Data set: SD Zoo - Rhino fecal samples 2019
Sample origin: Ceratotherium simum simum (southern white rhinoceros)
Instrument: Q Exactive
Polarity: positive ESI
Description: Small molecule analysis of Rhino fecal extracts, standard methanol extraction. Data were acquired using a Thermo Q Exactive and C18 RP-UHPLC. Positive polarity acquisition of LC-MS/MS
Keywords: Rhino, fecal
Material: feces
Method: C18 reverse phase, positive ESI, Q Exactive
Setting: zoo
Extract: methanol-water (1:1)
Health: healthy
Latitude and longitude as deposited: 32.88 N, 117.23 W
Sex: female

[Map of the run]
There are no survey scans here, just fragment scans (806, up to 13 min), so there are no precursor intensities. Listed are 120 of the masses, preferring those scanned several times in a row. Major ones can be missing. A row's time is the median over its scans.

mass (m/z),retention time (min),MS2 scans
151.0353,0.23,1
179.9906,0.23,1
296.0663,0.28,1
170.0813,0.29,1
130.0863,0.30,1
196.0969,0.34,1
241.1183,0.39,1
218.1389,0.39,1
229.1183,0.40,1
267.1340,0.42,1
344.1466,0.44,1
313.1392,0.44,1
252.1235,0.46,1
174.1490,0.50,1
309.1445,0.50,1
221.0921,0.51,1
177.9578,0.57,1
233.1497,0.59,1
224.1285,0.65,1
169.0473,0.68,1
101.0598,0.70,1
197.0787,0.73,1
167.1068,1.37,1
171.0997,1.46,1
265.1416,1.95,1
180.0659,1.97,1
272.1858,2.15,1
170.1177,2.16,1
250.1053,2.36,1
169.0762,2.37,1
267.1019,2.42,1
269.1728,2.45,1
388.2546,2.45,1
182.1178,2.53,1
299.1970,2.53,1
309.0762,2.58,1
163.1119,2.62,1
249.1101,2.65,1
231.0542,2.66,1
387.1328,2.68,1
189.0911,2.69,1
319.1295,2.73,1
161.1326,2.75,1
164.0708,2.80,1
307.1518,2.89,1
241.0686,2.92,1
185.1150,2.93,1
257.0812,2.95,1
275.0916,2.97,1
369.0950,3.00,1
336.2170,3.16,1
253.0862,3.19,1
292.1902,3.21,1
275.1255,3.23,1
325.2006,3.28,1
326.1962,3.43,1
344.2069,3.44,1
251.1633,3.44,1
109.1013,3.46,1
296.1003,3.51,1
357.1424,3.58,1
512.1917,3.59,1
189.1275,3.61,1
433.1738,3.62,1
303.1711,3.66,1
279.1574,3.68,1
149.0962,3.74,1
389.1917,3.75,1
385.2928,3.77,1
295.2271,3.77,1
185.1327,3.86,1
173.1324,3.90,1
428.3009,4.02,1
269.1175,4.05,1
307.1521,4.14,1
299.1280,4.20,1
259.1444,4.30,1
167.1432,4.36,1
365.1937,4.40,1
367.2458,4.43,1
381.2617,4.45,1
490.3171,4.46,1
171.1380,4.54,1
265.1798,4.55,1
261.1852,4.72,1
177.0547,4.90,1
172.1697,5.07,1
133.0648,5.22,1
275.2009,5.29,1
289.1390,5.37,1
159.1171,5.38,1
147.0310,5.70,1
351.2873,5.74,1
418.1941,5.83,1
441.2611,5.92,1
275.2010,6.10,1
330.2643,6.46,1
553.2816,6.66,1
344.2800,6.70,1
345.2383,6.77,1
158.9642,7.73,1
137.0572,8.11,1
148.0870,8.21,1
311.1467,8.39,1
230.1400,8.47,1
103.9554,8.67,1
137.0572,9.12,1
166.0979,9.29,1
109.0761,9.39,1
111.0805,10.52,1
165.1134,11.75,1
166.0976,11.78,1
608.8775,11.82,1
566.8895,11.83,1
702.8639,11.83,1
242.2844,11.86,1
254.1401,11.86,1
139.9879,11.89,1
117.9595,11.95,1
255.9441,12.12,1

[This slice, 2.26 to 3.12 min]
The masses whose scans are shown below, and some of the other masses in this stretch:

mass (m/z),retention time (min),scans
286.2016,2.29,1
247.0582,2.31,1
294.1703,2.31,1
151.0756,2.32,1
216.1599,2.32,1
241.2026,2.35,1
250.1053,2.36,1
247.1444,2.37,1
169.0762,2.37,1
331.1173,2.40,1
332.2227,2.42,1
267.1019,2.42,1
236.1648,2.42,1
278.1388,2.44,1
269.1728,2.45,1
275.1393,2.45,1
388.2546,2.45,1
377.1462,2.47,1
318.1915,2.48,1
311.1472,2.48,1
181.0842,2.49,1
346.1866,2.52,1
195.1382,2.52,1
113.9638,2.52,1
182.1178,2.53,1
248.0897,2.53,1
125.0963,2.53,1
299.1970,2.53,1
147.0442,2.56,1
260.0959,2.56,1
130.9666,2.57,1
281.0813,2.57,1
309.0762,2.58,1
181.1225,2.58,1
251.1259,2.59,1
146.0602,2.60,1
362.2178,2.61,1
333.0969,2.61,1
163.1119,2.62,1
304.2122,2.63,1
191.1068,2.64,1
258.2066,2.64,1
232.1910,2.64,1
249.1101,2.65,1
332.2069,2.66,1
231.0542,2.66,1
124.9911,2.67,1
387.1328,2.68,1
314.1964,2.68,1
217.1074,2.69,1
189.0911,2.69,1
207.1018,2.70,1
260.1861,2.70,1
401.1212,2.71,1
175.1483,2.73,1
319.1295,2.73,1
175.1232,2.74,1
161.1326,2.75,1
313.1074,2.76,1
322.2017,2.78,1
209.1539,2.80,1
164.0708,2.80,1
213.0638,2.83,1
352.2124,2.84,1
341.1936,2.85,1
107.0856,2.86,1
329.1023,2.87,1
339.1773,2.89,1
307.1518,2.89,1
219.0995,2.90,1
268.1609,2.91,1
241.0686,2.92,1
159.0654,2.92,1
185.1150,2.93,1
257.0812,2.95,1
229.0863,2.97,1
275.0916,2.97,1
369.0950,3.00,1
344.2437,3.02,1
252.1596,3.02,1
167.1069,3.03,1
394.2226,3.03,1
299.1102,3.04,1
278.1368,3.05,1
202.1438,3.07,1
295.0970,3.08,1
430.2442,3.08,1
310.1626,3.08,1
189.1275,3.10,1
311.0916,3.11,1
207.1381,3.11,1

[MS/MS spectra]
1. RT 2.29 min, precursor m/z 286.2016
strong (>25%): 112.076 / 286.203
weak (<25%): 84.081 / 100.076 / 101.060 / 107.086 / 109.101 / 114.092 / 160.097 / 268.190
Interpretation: Assigned product ions: 114.092 C6H12NO+, 112.076 C6H10NO+, 109.101 C8H13+. Ion formula C15H28NO4+; adduct and structure open.

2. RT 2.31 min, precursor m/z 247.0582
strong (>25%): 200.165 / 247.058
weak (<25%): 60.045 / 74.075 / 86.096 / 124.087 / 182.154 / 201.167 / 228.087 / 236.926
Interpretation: Small ions: 124.087 C6H10N3+, 86.096 C5H12N+.

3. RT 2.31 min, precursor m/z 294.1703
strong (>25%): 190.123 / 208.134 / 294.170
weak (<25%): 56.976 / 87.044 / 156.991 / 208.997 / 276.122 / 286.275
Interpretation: Fragment formulas: 208.134 C12H18NO2+, 190.123 C12H16NO+, 87.044 C4H7O2+. Ion formula C16H24NO4+; adduct and structure open.

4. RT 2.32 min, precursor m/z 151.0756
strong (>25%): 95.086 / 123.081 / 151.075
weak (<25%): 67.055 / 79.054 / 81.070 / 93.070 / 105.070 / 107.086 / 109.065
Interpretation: Peaks explained: 123.081 C8H11O+, 95.086 C7H11+. Ion formula C9H11O2+; adduct and structure open.

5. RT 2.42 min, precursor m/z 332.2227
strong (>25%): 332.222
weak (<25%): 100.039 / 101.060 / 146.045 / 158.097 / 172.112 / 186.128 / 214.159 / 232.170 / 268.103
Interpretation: Ion formula probably C20H30NO3+. This scan alone may not settle the call.

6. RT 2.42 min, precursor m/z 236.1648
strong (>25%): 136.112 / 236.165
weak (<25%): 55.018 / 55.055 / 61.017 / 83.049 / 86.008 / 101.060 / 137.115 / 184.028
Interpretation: Fragments: 136.112 C9H14N+, 101.060 C5H9O2+. Ion formula C14H22NO2+; adduct and structure open.

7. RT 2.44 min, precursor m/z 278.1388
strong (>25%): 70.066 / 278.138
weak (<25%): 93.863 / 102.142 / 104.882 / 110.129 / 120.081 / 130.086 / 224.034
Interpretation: Fragments: 130.086 C6H12NO2+, 120.081 C8H10N+, 70.066 C4H8N+. Ion formula C15H20NO4+; adduct and structure open.

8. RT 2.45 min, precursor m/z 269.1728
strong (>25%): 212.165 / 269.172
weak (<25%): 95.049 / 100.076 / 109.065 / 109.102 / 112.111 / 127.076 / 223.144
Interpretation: Small ions: 109.065 C7H9O+.

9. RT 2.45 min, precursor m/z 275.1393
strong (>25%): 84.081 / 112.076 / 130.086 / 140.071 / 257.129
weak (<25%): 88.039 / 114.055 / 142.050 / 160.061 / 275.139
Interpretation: Peaks explained: 140.071 C7H10NO2+, 130.086 C6H12NO2+, 112.076 C6H10NO+. Ion C15H19N2O3+, likely [M+H]+ of C15H18N2O3; structure open.
Ranked candidates for C15H18N2O3 [M+H]+: O=C(O)CCCCNCC(=O)c1c[nH]c2ccccc12 (in silico) 10%; not listed 90%

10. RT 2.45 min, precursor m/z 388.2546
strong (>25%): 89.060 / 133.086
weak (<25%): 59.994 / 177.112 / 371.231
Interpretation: Best structure, with high confidence: Octaethylene glycol, OCCOCCOCCOCCOCCOCCOCCOCCO (C16H34O9, [M+NH4]+).
Ranked candidates for C16H34O9 [M+NH4]+: Octaethylene glycol, OCCOCCOCCOCCOCCOCCOCCOCCO 91%; not listed 9%

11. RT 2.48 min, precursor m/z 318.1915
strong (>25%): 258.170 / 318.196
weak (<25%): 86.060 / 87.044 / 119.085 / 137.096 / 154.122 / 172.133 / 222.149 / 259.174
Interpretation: Precursor loses C2H4O2 to 258.170. Small ions: 172.133 C9H18NO2+, 154.122 C9H16NO+, 137.096 C9H13O+, 87.044 C4H7O2+, 86.060 C4H8NO+. Formula candidates: C15H28NO6+ 0.87. If right, neutral C15H27NO6, [M+H]+.

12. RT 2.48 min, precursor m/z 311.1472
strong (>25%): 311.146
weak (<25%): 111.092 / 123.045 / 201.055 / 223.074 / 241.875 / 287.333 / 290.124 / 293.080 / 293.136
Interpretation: Precursor loses H2O to 293.136. Ion formula C14H24NaO6+; adduct and structure open. This scan alone may not settle the call.

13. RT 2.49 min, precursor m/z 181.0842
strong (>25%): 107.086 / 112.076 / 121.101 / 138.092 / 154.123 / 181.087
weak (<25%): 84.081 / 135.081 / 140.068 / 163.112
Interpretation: Small ions: 135.081 C9H11O+, 121.101 C9H13+, 112.076 C6H10NO+, 107.086 C8H11+.

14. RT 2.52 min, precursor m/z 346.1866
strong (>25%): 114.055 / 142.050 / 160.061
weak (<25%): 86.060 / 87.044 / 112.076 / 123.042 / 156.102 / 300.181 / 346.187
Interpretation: Ion formula probably C16H28NO7+. This spectrum alone may not be enough to confirm it.

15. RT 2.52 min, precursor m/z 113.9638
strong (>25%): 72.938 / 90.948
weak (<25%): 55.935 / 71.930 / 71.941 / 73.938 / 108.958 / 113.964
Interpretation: Likely inorganic or metal-containing ion.

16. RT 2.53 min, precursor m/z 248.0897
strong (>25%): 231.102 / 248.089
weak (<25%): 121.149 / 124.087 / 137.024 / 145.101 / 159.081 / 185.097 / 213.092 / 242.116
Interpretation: Ion formula probably C11H15NNaO4+. This scan alone may not settle the call.

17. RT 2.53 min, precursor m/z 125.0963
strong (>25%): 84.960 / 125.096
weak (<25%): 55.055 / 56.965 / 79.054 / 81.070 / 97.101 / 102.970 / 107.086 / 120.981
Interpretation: Precursor loses CO to 97.101, C2H6O to 79.054. Fragment formulas: 107.086 C8H11+, 97.101 C7H13+, 81.070 C6H9+, 79.054 C6H7+, 55.055 C4H7+. Ion C8H13O+, likely [M+H]+ of C8H12O; structure open.

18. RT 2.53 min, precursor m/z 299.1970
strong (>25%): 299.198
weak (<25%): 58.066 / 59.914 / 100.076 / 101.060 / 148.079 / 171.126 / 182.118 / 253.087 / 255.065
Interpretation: Ion formula probably C15H27N2O4+. This ion alone may not settle the call.

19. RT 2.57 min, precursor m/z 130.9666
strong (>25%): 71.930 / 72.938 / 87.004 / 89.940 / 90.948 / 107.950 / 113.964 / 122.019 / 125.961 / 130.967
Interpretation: Likely iron adduct ion: FeC2H5NO2+.

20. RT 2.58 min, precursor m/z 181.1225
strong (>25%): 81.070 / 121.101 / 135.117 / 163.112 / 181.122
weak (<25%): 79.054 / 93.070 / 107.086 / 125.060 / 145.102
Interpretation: Precursor loses H2O to 163.112, 2 H2O to 145.102, CH2O2 to 135.117, C2H4O2 to 121.101. Assigned ions: 163.112 C11H15O+, 145.102 C11H13+, 135.117 C10H15+, 121.101 C9H13+, 93.070 C7H9+, 81.070 C6H9+. Ion C11H17O2+, likely [M+H]+ of C11H16O2; structure open.
Ranked candidates for C11H16O2 [M+H]+: Dihydroactinidiolide, CC1(C)CCCC2(C)OC(=O)C=C12 30%; 4-(4-methylpent-3-enyl)-2,3-dihydropyran-6-one, CC(C)=CCCC1=CC(=O)OCC1 5%; not listed 65%

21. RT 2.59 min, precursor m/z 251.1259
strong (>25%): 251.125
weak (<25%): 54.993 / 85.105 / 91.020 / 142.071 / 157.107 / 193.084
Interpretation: Ion formula probably C12H20NaO4+.

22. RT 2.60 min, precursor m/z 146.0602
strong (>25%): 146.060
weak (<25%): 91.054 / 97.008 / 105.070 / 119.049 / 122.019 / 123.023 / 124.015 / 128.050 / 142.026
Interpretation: Precursor loses H2O to 128.050, HCN to 119.049. Peaks explained: 128.050 C9H6N+, 119.049 C8H7O+, 91.054 C7H7+. Ion formula C9H8NO+; adduct and structure open.

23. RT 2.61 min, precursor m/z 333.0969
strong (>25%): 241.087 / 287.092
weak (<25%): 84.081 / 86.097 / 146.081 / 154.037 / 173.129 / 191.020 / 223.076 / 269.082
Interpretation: Precursor loses CH2O2 to 287.092, CH2O2 + H2O to 269.082. Ion formula C17H17O7+; adduct and structure open. This scan alone may not settle the call.

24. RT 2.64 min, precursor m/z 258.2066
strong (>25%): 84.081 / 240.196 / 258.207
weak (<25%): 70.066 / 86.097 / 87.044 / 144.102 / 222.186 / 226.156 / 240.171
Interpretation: Precursor loses H2O to 240.196, 2 H2O to 222.186. Peaks explained: 240.196 C14H26NO2+, 144.102 C7H14NO2+, 87.044 C4H7O2+, 84.081 C5H10N+. [M+H]+ of C14H27NO3; a weak lead is CCCCCC(O)C=CCNC(C(=O)O)C(C)C or something close to it.
Ranked candidates for C14H27NO3 [M+H]+: CCCCCC(O)C=CCNC(C(=O)O)C(C)C 46%; CCCCCC=CCCCNC(C(=O)O)C(C)O 5%; not listed 49%

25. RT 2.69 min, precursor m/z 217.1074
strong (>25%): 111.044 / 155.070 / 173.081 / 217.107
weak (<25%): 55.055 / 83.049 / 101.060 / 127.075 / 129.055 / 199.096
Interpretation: Assigned product ions: 173.081 C8H13O4+, 155.070 C8H11O3+. Ion formula C10H17O5+; adduct and structure open.

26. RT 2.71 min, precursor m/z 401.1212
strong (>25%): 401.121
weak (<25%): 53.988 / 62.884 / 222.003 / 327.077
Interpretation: Ion formula probably C19H22NaO8+. This ion alone may not settle the call.

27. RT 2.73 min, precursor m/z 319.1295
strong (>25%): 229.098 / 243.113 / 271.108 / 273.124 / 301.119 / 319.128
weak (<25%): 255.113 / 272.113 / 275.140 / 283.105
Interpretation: Fragment formulas: 301.119 C16H17N2O4+, 273.124 C15H17N2O3+, 271.108 C15H15N2O3+. Ion C16H19N2O5+, likely [M+H]+ of C16H18N2O5; structure open.

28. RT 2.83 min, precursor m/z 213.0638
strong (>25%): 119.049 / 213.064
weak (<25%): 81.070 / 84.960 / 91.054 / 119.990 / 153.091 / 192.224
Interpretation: Ion formula C10H10N2NaO2+; adduct and structure open. This ion alone may not settle the call.

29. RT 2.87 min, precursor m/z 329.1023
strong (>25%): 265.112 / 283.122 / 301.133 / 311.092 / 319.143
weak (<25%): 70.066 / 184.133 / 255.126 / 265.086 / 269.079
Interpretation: Precursor loses H2O to 311.092, CH2O2 + H2O to 265.086. Small ions: 70.066 C4H8N+.

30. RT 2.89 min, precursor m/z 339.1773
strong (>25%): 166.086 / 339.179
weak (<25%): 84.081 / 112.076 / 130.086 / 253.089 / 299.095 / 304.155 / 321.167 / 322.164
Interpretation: Precursor loses H2O to 321.167. Small ions: 130.086 C6H12NO2+, 112.076 C6H10NO+.

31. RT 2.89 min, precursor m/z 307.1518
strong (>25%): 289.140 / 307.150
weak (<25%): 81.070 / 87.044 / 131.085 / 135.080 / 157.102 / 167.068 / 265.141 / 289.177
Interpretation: Peaks explained: 289.140 C15H22NaO4+, 265.141 C13H22NaO4+. Ion C15H24NaO5+, likely [M+Na]+ of C15H24O5; structure open.

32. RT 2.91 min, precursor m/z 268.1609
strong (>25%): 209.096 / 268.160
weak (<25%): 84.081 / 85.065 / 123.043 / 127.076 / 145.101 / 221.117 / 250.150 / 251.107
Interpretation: Precursor loses H2O to 250.150.

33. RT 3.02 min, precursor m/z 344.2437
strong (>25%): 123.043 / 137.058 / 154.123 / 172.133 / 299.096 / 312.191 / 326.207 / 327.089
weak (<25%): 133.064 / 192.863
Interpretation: Fragment formulas: 172.133 C9H18NO2+, 154.123 C9H16NO+, 133.064 C9H9O+. Ion formula probably C18H34NO5+.

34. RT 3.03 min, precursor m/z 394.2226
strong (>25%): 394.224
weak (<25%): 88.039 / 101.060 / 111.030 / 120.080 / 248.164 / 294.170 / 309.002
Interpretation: Precursor loses C6H10O4 to 248.164. Peaks explained: 294.170 C16H24NO4+, 248.164 C15H22NO2+, 111.030 C2H7O5+, 101.060 C5H9O2+, 88.039 C3H6NO2+. Ion formula probably C21H32NO6+.

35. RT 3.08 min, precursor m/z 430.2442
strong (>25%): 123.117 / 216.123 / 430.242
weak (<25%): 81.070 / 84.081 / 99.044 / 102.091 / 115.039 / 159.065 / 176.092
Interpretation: Assigned ions: 216.123 C10H18NO4+, 159.065 C7H11O4+, 123.117 C9H15+, 115.039 C5H7O3+, 102.091 C5H12NO+, 84.081 C5H10N+. Ion formula C21H36NO8+; adduct and structure open.

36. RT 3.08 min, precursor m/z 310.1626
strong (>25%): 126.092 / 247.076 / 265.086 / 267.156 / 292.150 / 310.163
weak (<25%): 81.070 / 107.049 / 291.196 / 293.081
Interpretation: Precursor loses HNCO to 267.156. Small ions: 126.092 C7H12NO+, 107.049 C7H7O+, 81.070 C6H9+.

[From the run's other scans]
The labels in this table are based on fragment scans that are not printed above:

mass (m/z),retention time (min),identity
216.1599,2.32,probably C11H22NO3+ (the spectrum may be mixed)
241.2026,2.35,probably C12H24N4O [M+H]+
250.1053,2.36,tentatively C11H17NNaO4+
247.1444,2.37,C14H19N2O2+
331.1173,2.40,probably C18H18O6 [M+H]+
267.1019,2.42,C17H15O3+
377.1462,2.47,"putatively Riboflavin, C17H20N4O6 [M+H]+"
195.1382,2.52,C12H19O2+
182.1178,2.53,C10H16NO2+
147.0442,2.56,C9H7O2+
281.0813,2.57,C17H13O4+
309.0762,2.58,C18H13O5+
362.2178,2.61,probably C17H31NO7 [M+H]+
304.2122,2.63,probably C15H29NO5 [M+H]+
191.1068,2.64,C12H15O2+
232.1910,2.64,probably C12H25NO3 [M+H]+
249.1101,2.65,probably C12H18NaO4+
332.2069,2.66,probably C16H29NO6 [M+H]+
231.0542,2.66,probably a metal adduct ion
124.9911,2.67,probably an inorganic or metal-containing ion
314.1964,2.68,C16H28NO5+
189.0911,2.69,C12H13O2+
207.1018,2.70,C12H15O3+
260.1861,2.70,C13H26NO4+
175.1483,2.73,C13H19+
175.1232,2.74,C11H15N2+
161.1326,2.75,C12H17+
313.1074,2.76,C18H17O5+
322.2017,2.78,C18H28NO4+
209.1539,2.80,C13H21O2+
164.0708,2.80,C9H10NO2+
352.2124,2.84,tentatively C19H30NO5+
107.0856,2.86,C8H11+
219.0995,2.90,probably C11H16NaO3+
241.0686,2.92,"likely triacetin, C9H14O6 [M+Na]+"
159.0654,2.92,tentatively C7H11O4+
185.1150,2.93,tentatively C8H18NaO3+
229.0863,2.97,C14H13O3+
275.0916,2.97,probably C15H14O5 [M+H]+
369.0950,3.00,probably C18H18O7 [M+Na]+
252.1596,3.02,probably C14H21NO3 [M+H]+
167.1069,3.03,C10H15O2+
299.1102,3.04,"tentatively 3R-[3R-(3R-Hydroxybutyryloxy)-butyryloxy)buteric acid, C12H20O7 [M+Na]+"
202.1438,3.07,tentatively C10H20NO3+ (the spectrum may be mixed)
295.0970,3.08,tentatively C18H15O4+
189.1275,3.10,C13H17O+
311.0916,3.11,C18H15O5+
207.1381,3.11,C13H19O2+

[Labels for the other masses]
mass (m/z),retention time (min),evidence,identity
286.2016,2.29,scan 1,C15H28NO4+
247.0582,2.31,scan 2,unknown
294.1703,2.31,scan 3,C16H24NO4+
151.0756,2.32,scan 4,C9H11O2+
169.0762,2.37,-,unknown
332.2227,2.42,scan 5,tentatively C20H30NO3+
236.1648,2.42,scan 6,C14H22NO2+
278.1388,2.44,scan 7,C15H20NO4+
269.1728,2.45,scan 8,unknown
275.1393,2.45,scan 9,probably C15H18N2O3 [M+H]+
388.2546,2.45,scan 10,"Octaethylene glycol, C16H34O9 [M+NH4]+, usually a lab contaminant"
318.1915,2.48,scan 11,unknown
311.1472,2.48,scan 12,probably C14H24NaO6+
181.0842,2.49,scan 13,unknown
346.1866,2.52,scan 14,tentatively C16H28NO7+
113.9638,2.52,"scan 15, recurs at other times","probably an inorganic or metal-containing ion (perhaps background, or a peak's tail)"
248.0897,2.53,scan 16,tentatively C11H15NNaO4+
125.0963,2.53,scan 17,probably C8H12O [M+H]+
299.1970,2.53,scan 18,tentatively C15H27N2O4+
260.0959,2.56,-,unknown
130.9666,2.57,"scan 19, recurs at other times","probably an iron adduct ion (perhaps background, or a peak's tail)"
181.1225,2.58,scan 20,probably C11H16O2 [M+H]+
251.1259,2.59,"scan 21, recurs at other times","tentatively C12H20NaO4+ (perhaps background, or a peak's tail)"
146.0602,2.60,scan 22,probably C9H8NO+
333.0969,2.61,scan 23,probably C17H17O7+
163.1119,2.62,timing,probably [M+H-H2O]+ of the molecule that gives 181.1225 (C11H16O2)
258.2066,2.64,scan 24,"tentatively CCCCCC(O)C=CCNC(C(=O)O)C(C)C or an isomer, C14H27NO3 [M+H]+"
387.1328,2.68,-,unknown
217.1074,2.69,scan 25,C10H17O5+
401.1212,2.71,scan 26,tentatively C19H22NaO8+
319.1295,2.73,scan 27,probably C16H18N2O5 [M+H]+
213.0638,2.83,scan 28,probably C10H10N2NaO2+
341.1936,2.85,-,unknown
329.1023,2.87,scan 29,unknown
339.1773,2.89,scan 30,unknown
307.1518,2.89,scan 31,probably C15H24O5 [M+Na]+
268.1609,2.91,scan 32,unknown
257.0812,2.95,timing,probably [M+H-H2O]+ of the molecule that gives 275.0916 (C15H14O5)
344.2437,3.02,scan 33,tentatively C18H34NO5+
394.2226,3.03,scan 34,tentatively C21H32NO6+
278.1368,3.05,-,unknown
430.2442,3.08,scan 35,C21H36NO8+
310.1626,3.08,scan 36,unknown

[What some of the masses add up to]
- At 2.58 min, 2 masses probably come from one molecule, C11H16O2: 181.1225 [M+H]+ and 163.1119 [M+H-H2O]+.
- At 2.97 min, 2 masses probably come from one molecule, C15H14O5: 275.0916 [M+H]+ and 257.0812 [M+H-H2O]+.